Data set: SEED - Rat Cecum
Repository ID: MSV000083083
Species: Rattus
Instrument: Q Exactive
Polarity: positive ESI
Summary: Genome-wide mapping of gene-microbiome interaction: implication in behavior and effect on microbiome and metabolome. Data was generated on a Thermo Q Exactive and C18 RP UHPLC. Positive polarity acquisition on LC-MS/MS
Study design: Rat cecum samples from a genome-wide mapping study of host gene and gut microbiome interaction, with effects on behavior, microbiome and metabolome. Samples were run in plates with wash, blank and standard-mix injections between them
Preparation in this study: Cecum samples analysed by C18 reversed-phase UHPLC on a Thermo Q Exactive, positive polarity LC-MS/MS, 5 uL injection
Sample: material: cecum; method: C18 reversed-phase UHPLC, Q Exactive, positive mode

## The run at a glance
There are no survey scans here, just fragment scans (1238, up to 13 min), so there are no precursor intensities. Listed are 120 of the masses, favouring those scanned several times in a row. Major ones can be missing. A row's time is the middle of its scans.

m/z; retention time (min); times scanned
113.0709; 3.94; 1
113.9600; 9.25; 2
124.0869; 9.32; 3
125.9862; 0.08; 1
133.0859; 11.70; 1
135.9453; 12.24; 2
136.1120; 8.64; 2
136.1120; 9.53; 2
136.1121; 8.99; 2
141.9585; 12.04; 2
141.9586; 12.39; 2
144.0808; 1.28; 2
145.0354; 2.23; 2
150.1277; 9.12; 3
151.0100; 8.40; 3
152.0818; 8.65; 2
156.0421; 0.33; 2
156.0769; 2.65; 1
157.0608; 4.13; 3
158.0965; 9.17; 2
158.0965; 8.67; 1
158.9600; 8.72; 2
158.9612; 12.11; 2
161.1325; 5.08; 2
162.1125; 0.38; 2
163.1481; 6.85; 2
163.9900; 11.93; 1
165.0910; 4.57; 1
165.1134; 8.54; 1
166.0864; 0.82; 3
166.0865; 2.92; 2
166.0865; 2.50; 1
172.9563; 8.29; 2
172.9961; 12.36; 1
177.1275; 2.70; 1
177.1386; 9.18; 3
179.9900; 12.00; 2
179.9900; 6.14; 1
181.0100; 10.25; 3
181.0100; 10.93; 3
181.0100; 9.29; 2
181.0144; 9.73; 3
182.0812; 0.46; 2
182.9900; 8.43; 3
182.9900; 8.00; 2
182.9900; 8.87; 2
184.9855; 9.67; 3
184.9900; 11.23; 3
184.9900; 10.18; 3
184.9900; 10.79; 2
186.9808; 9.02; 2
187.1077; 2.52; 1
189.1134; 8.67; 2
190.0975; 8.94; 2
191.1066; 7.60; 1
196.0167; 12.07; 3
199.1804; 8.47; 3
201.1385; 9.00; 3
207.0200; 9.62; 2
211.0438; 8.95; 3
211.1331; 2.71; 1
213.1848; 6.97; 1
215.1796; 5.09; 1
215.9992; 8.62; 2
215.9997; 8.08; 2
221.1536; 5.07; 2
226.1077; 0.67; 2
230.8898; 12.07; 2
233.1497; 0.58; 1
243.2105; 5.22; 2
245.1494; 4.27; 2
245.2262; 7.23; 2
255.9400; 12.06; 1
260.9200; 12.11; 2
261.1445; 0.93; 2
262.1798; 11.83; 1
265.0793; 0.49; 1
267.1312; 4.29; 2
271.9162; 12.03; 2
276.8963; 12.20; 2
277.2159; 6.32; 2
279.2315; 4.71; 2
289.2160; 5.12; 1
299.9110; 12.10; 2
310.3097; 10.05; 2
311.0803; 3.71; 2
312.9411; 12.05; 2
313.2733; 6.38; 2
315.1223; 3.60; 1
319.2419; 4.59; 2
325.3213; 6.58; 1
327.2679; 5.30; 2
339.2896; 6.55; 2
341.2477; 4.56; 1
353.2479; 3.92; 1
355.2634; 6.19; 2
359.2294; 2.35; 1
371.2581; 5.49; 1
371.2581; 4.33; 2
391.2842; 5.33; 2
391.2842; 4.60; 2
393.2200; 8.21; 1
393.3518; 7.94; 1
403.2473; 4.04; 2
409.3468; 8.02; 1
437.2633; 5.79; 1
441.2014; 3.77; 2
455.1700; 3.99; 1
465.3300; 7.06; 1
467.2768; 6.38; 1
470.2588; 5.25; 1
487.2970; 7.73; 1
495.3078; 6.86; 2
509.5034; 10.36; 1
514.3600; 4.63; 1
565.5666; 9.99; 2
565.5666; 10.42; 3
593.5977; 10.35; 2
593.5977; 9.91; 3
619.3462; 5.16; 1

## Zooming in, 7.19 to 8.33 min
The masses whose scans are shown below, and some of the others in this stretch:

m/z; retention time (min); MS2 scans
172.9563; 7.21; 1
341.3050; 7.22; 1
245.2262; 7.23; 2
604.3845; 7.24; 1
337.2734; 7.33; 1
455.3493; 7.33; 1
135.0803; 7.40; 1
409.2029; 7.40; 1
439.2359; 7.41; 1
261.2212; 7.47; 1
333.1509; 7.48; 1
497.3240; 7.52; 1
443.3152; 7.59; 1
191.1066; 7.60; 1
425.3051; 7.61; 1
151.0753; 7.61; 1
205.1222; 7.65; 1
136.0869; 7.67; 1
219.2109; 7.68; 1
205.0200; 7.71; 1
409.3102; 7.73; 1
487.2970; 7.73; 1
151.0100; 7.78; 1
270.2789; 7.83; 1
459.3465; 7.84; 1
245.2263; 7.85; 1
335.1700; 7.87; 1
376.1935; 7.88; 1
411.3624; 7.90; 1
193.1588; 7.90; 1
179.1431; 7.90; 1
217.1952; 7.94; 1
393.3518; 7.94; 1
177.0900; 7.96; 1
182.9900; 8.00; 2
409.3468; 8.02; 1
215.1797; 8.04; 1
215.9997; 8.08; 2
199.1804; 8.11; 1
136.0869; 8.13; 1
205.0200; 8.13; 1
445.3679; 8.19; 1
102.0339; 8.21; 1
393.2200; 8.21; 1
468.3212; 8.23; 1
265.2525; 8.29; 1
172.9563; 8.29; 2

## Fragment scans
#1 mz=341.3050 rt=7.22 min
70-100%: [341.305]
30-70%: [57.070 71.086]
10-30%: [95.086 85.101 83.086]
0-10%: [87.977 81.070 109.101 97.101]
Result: Ion formula C21H41O3+; adduct and structure open. Estimated probability 1.00. Likely class: Glycerolipids.
Assigned peaks:
341.305 = C21H41O3+ (precursor)
109.101 = C8H13+
97.101 = C7H13+
95.086 = C7H11+
85.101 = C6H13+
83.086 = C6H11+
81.070 = C6H9+
71.086 = C5H11+
57.070 = C4H9+

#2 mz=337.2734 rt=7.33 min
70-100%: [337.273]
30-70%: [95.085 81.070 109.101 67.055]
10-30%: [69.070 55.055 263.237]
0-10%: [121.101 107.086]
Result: Ion formula C21H37O3+; adduct and structure open. Estimated probability 1.00.
Assigned peaks:
337.273 = C21H37O3+ (precursor)
263.237 = C18H31O+ loss of C3H6O2
121.101 = C9H13+
109.101 = C8H13+
107.086 = C8H11+
95.085 = C7H11+
81.070 = C6H9+
69.070 = C5H9+
67.055 = C5H7+
55.055 = C4H7+

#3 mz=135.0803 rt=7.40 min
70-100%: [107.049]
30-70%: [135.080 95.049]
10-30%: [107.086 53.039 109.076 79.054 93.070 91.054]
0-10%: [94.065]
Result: Ion formula C9H11O+; adduct and structure open. Estimated probability 1.00. Likely class: Phenol ethers.
Assigned peaks:
135.080 = C9H11O+ (precursor)
107.086 = C8H11+ loss of CO
107.049 = C7H7O+ loss of C2H4
95.049 = C6H7O+ loss of C3H4
93.070 = C7H9+ loss of C2H2O
91.054 = C7H7+ loss of C2H4O
79.054 = C6H7+ loss of C3H4O
53.039 = C4H5+ loss of C5H6O

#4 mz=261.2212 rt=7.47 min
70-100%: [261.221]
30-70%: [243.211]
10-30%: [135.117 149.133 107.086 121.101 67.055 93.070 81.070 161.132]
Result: Ion formula C18H29O+; adduct and structure open. Estimated probability 1.00. Likely class: Fatty Acyls.
Assigned peaks:
261.221 = C18H29O+ (precursor)
243.211 = C18H27+ loss of H2O
161.132 = C12H17+
149.133 = C11H17+
135.117 = C10H15+
121.101 = C9H13+
107.086 = C8H11+
93.070 = C7H9+
81.070 = C6H9+
67.055 = C5H7+

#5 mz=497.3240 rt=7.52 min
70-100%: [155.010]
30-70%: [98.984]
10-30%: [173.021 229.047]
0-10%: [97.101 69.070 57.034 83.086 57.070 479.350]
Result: Lipid LPG O-18:1 (C24H49O8P, [M+H]+); chains and positions are not fixed. Estimated probability 0.94.
Assigned peaks:
229.047 = C6H14O7P+
173.021 = C3H10O6P+
155.010 = C3H8O5P+
98.984 = H4O4P+
97.101 = C7H13+
69.070 = C5H9+
57.034 = C3H5O+

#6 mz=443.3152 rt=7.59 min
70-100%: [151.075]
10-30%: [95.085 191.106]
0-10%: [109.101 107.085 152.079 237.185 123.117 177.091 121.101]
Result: Ion formula C28H43O4+; adduct and structure open. Estimated probability 1.00.
Possible structures for C28H42O4 [M+H]+ (probability):
CC(=CCCC1(C)CCc2c(C)c(O)cc(C)c2O1)CCC=C(C)CCCC(C)C(=O)O: 0.14
COc1cc(C)c2c(c1)CCC(C)(CCC=C(C)CCC=C(C)CCCC(C)C(=O)O)O2: 0.13
CC(=CCCC1(C)CCc2cc(O)c(C)c(C)c2O1)CCC=C(C)CCCC(C)C(=O)O (in silico): 0.06
not listed: 0.67
Assigned peaks:
237.185 = C15H25O2+
191.106 = C12H15O2+
177.091 = C11H13O2+
151.075 = C9H11O2+
123.117 = C9H15+
121.101 = C9H13+
109.101 = C8H13+
107.085 = C8H11+
95.085 = C7H11+

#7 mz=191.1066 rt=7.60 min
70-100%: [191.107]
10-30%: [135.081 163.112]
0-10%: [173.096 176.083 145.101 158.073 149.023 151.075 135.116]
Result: Ion formula C12H15O2+; adduct and structure open. Estimated probability 1.00.
Assigned peaks:
191.107 = C12H15O2+ (precursor)
176.083 = C11H12O2+•
173.096 = C12H13O+ loss of H2O
163.112 = C11H15O+ loss of CO
151.075 = C9H11O2+ loss of C3H4
145.101 = C11H13+ loss of CH2O2
135.116 = C10H15+ loss of C2O2
135.081 = C9H11O+ loss of C3H4O

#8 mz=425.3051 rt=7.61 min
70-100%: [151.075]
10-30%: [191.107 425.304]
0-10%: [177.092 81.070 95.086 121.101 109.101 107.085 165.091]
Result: Ion formula C28H41O3+; adduct and structure open. Estimated probability 0.98.
Assigned peaks:
425.304 = C28H41O3+ (precursor)
191.107 = C12H15O2+
165.091 = C10H13O2+
151.075 = C9H11O2+
121.101 = C9H13+
109.101 = C8H13+
107.085 = C8H11+
95.086 = C7H11+
81.070 = C6H9+

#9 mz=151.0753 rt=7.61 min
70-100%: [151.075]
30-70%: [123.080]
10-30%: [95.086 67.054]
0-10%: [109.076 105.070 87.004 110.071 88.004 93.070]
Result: Ion formula C9H11O2+; adduct and structure open. Estimated probability 0.99.
Assigned peaks:
151.075 = C9H11O2+ (precursor)
123.080 = C8H11O+ loss of CO
105.070 = C8H9+ loss of CH2O2
95.086 = C7H11+ loss of C2O2
93.070 = C7H9+ loss of C2H2O2
67.054 = C5H7+ loss of C4H4O2

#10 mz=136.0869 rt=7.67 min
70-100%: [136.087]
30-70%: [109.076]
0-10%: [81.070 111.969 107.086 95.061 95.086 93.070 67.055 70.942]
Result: Likely formula C7H9N3 ([M+H]+, ion C7H10N3+). Estimated probability 0.90.
Possible structures for C7H9N3 [M+H]+ (probability):
6,7-dihydro-5H-cyclopenta[d]pyrimidin-4-amine, Nc1ncnc2c1CCC2: 0.10
2-(dimethylamino)pent-2-enedinitrile, CN(C)C(C#N)=CCC#N: 0.05
not listed: 0.85
Assigned peaks:
136.087 = C7H10N3+ (precursor)
109.076 = C6H9N2+ loss of HCN
95.061 = C5H7N2+ loss of C2H3N
81.070 = C6H9+ loss of CHN3
67.055 = C5H7+ loss of C2H3N3

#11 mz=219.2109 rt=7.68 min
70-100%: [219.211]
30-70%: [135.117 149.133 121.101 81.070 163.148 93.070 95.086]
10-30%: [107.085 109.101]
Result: Ion formula C16H27+; adduct and structure open. Estimated probability 1.00.
Assigned peaks:
219.211 = C16H27+ (precursor)
163.148 = C12H19+ loss of C4H8
149.133 = C11H17+ loss of C5H10
135.117 = C10H15+ loss of C6H12
121.101 = C9H13+ loss of C7H14
109.101 = C8H13+
107.085 = C8H11+
95.086 = C7H11+
93.070 = C7H9+
81.070 = C6H9+

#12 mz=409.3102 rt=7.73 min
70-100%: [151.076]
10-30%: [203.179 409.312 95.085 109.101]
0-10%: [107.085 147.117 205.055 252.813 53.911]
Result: Ion formula C28H41O2+; adduct and structure open. Estimated probability 0.97.
Assigned peaks:
409.312 = C28H41O2+ (precursor)
203.179 = C15H23+
151.076 = C9H11O2+
147.117 = C11H15+
109.101 = C8H13+
107.085 = C8H11+
95.085 = C7H11+

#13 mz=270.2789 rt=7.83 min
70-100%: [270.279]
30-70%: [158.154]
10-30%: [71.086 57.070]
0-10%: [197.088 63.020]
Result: Likely formula C17H35NO ([M+H]+, ion C17H36NO+). Estimated probability 0.97.
Possible structures for C17H35NO [M+H]+ (probability):
N,N-bis(2-ethylhexyl)formamide, CCCCC(CC)CN(C=O)CC(CC)CCCC: 0.28
N,N-dioctylformamide, CCCCCCCCN(C=O)CCCCCCCC: 0.06
N-octylnonanamide, CCCCCCCCNC(=O)CCCCCCCC: 0.04
not listed: 0.62
Assigned peaks:
270.279 = C17H36NO+ (precursor)
158.154 = C9H20NO+
71.086 = C5H11+
57.070 = C4H9+

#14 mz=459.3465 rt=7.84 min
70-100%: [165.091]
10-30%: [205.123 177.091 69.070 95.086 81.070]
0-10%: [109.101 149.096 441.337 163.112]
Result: Ion formula C29H47O4+; adduct and structure open. Estimated probability 1.00. Likely class: Prenol lipids.
Assigned peaks:
441.337 = C29H45O3+ loss of H2O
205.123 = C13H17O2+
177.091 = C11H13O2+
165.091 = C10H13O2+
163.112 = C11H15O+
149.096 = C10H13O+
109.101 = C8H13+
95.086 = C7H11+
81.070 = C6H9+
69.070 = C5H9+

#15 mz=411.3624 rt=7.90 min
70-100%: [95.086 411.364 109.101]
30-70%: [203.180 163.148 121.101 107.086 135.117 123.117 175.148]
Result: Ion formula C29H47O+; adduct and structure open. Estimated probability 1.00. Likely class: Steroids and steroid derivatives.
Assigned peaks:
411.364 = C29H47O+ (precursor)
203.180 = C15H23+
175.148 = C13H19+
163.148 = C12H19+
135.117 = C10H15+
123.117 = C9H15+
121.101 = C9H13+
109.101 = C8H13+
107.086 = C8H11+
95.086 = C7H11+

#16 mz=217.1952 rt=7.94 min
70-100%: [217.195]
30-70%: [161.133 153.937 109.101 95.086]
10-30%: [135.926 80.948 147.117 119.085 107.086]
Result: Ion formula C16H25+; adduct and structure open. Estimated probability 1.00.
Assigned peaks:
217.195 = C16H25+ (precursor)
161.133 = C12H17+ loss of C4H8
147.117 = C11H15+ loss of C5H10
119.085 = C9H11+ loss of C7H14
109.101 = C8H13+
107.086 = C8H11+
95.086 = C7H11+

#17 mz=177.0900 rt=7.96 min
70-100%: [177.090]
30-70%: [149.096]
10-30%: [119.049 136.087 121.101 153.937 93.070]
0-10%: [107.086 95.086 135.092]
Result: Ion formula C11H13O2+; adduct and structure open. Estimated probability 1.00.
Assigned peaks:
177.090 = C11H13O2+ (precursor)
149.096 = C10H13O+ loss of CO
121.101 = C9H13+ loss of C2O2
119.049 = C8H7O+ loss of C3H6O
107.086 = C8H11+ loss of C3H2O2
95.086 = C7H11+ loss of C4H2O2
93.070 = C7H9+ loss of C4H4O2

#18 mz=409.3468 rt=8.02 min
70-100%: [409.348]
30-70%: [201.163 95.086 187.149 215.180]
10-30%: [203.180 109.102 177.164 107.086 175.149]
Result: Ion formula C29H45O+; adduct and structure open. Estimated probability 1.00.
Assigned peaks:
409.348 = C29H45O+ (precursor)
215.180 = C16H23+
201.163 = C15H21+
187.149 = C14H19+
177.164 = C13H21+
175.149 = C13H19+
109.102 = C8H13+
107.086 = C8H11+
95.086 = C7H11+

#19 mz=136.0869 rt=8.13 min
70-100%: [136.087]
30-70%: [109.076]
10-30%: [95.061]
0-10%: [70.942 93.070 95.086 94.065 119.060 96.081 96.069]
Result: Ion formula C7H10N3+; adduct and structure open. Estimated probability 1.00.
Assigned peaks:
136.087 = C7H10N3+ (precursor)
119.060 = C7H7N2+ loss of NH3
109.076 = C6H9N2+ loss of HCN
96.081 = C6H10N+ loss of CN2
95.061 = C5H7N2+ loss of C2H3N
94.065 = C6H8N+ loss of CH2N2

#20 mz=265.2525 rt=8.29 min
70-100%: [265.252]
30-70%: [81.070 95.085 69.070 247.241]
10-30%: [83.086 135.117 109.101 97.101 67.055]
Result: Lipid FA 18:1 (C18H34O2, [M+H-H2O]+), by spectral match. Compound class: fatty acid.
Assigned peaks:
265.252 = C18H33O+ (precursor)
247.241 = C18H31+ loss of H2O
135.117 = C10H15+
109.101 = C8H13+
97.101 = C7H13+
95.085 = C7H11+
83.086 = C6H11+
81.070 = C6H9+
69.070 = C5H9+
67.055 = C5H7+

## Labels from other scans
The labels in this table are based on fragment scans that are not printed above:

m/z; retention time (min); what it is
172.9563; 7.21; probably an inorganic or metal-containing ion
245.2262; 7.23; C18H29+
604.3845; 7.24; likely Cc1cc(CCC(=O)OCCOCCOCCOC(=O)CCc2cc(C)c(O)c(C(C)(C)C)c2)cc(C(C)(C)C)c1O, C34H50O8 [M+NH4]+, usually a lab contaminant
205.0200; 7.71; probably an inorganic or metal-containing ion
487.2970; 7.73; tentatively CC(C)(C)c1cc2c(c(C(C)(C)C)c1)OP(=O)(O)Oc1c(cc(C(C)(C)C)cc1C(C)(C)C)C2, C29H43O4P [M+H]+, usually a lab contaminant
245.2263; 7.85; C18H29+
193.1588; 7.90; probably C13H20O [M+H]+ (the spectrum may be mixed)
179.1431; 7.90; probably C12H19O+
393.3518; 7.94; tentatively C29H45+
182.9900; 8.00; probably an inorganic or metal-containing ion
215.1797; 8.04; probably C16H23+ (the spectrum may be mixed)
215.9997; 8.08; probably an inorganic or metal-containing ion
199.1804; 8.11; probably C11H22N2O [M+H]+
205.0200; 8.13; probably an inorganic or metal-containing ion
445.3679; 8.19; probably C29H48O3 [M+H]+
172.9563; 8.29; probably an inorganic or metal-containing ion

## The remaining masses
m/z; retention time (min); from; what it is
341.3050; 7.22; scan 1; C21H41O3+
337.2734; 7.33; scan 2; C21H37O3+
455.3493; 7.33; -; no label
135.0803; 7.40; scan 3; C9H11O+
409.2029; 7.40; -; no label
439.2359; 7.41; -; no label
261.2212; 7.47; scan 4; C18H29O+
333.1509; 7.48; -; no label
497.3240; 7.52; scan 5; LPG O-18:1, C24H49O8P [M+H]+
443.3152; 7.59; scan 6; C28H43O4+
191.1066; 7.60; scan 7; C12H15O2+
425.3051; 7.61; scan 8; C28H41O3+
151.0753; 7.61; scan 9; C9H11O2+
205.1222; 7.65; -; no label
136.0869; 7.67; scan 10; probably C7H9N3 [M+H]+
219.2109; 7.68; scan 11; C16H27+
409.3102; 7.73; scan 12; C28H41O2+
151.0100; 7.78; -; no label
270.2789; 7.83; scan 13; probably C17H35NO [M+H]+
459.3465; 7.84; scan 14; C29H47O4+
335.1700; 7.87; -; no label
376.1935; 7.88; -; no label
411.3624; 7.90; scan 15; C29H47O+
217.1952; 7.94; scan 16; C16H25+
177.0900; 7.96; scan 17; C11H13O2+
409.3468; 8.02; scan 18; C29H45O+
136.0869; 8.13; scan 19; C7H10N3+
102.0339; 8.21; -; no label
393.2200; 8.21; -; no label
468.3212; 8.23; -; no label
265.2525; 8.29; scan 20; putatively FA 18:1, C18H34O2 [M+H-H2O]+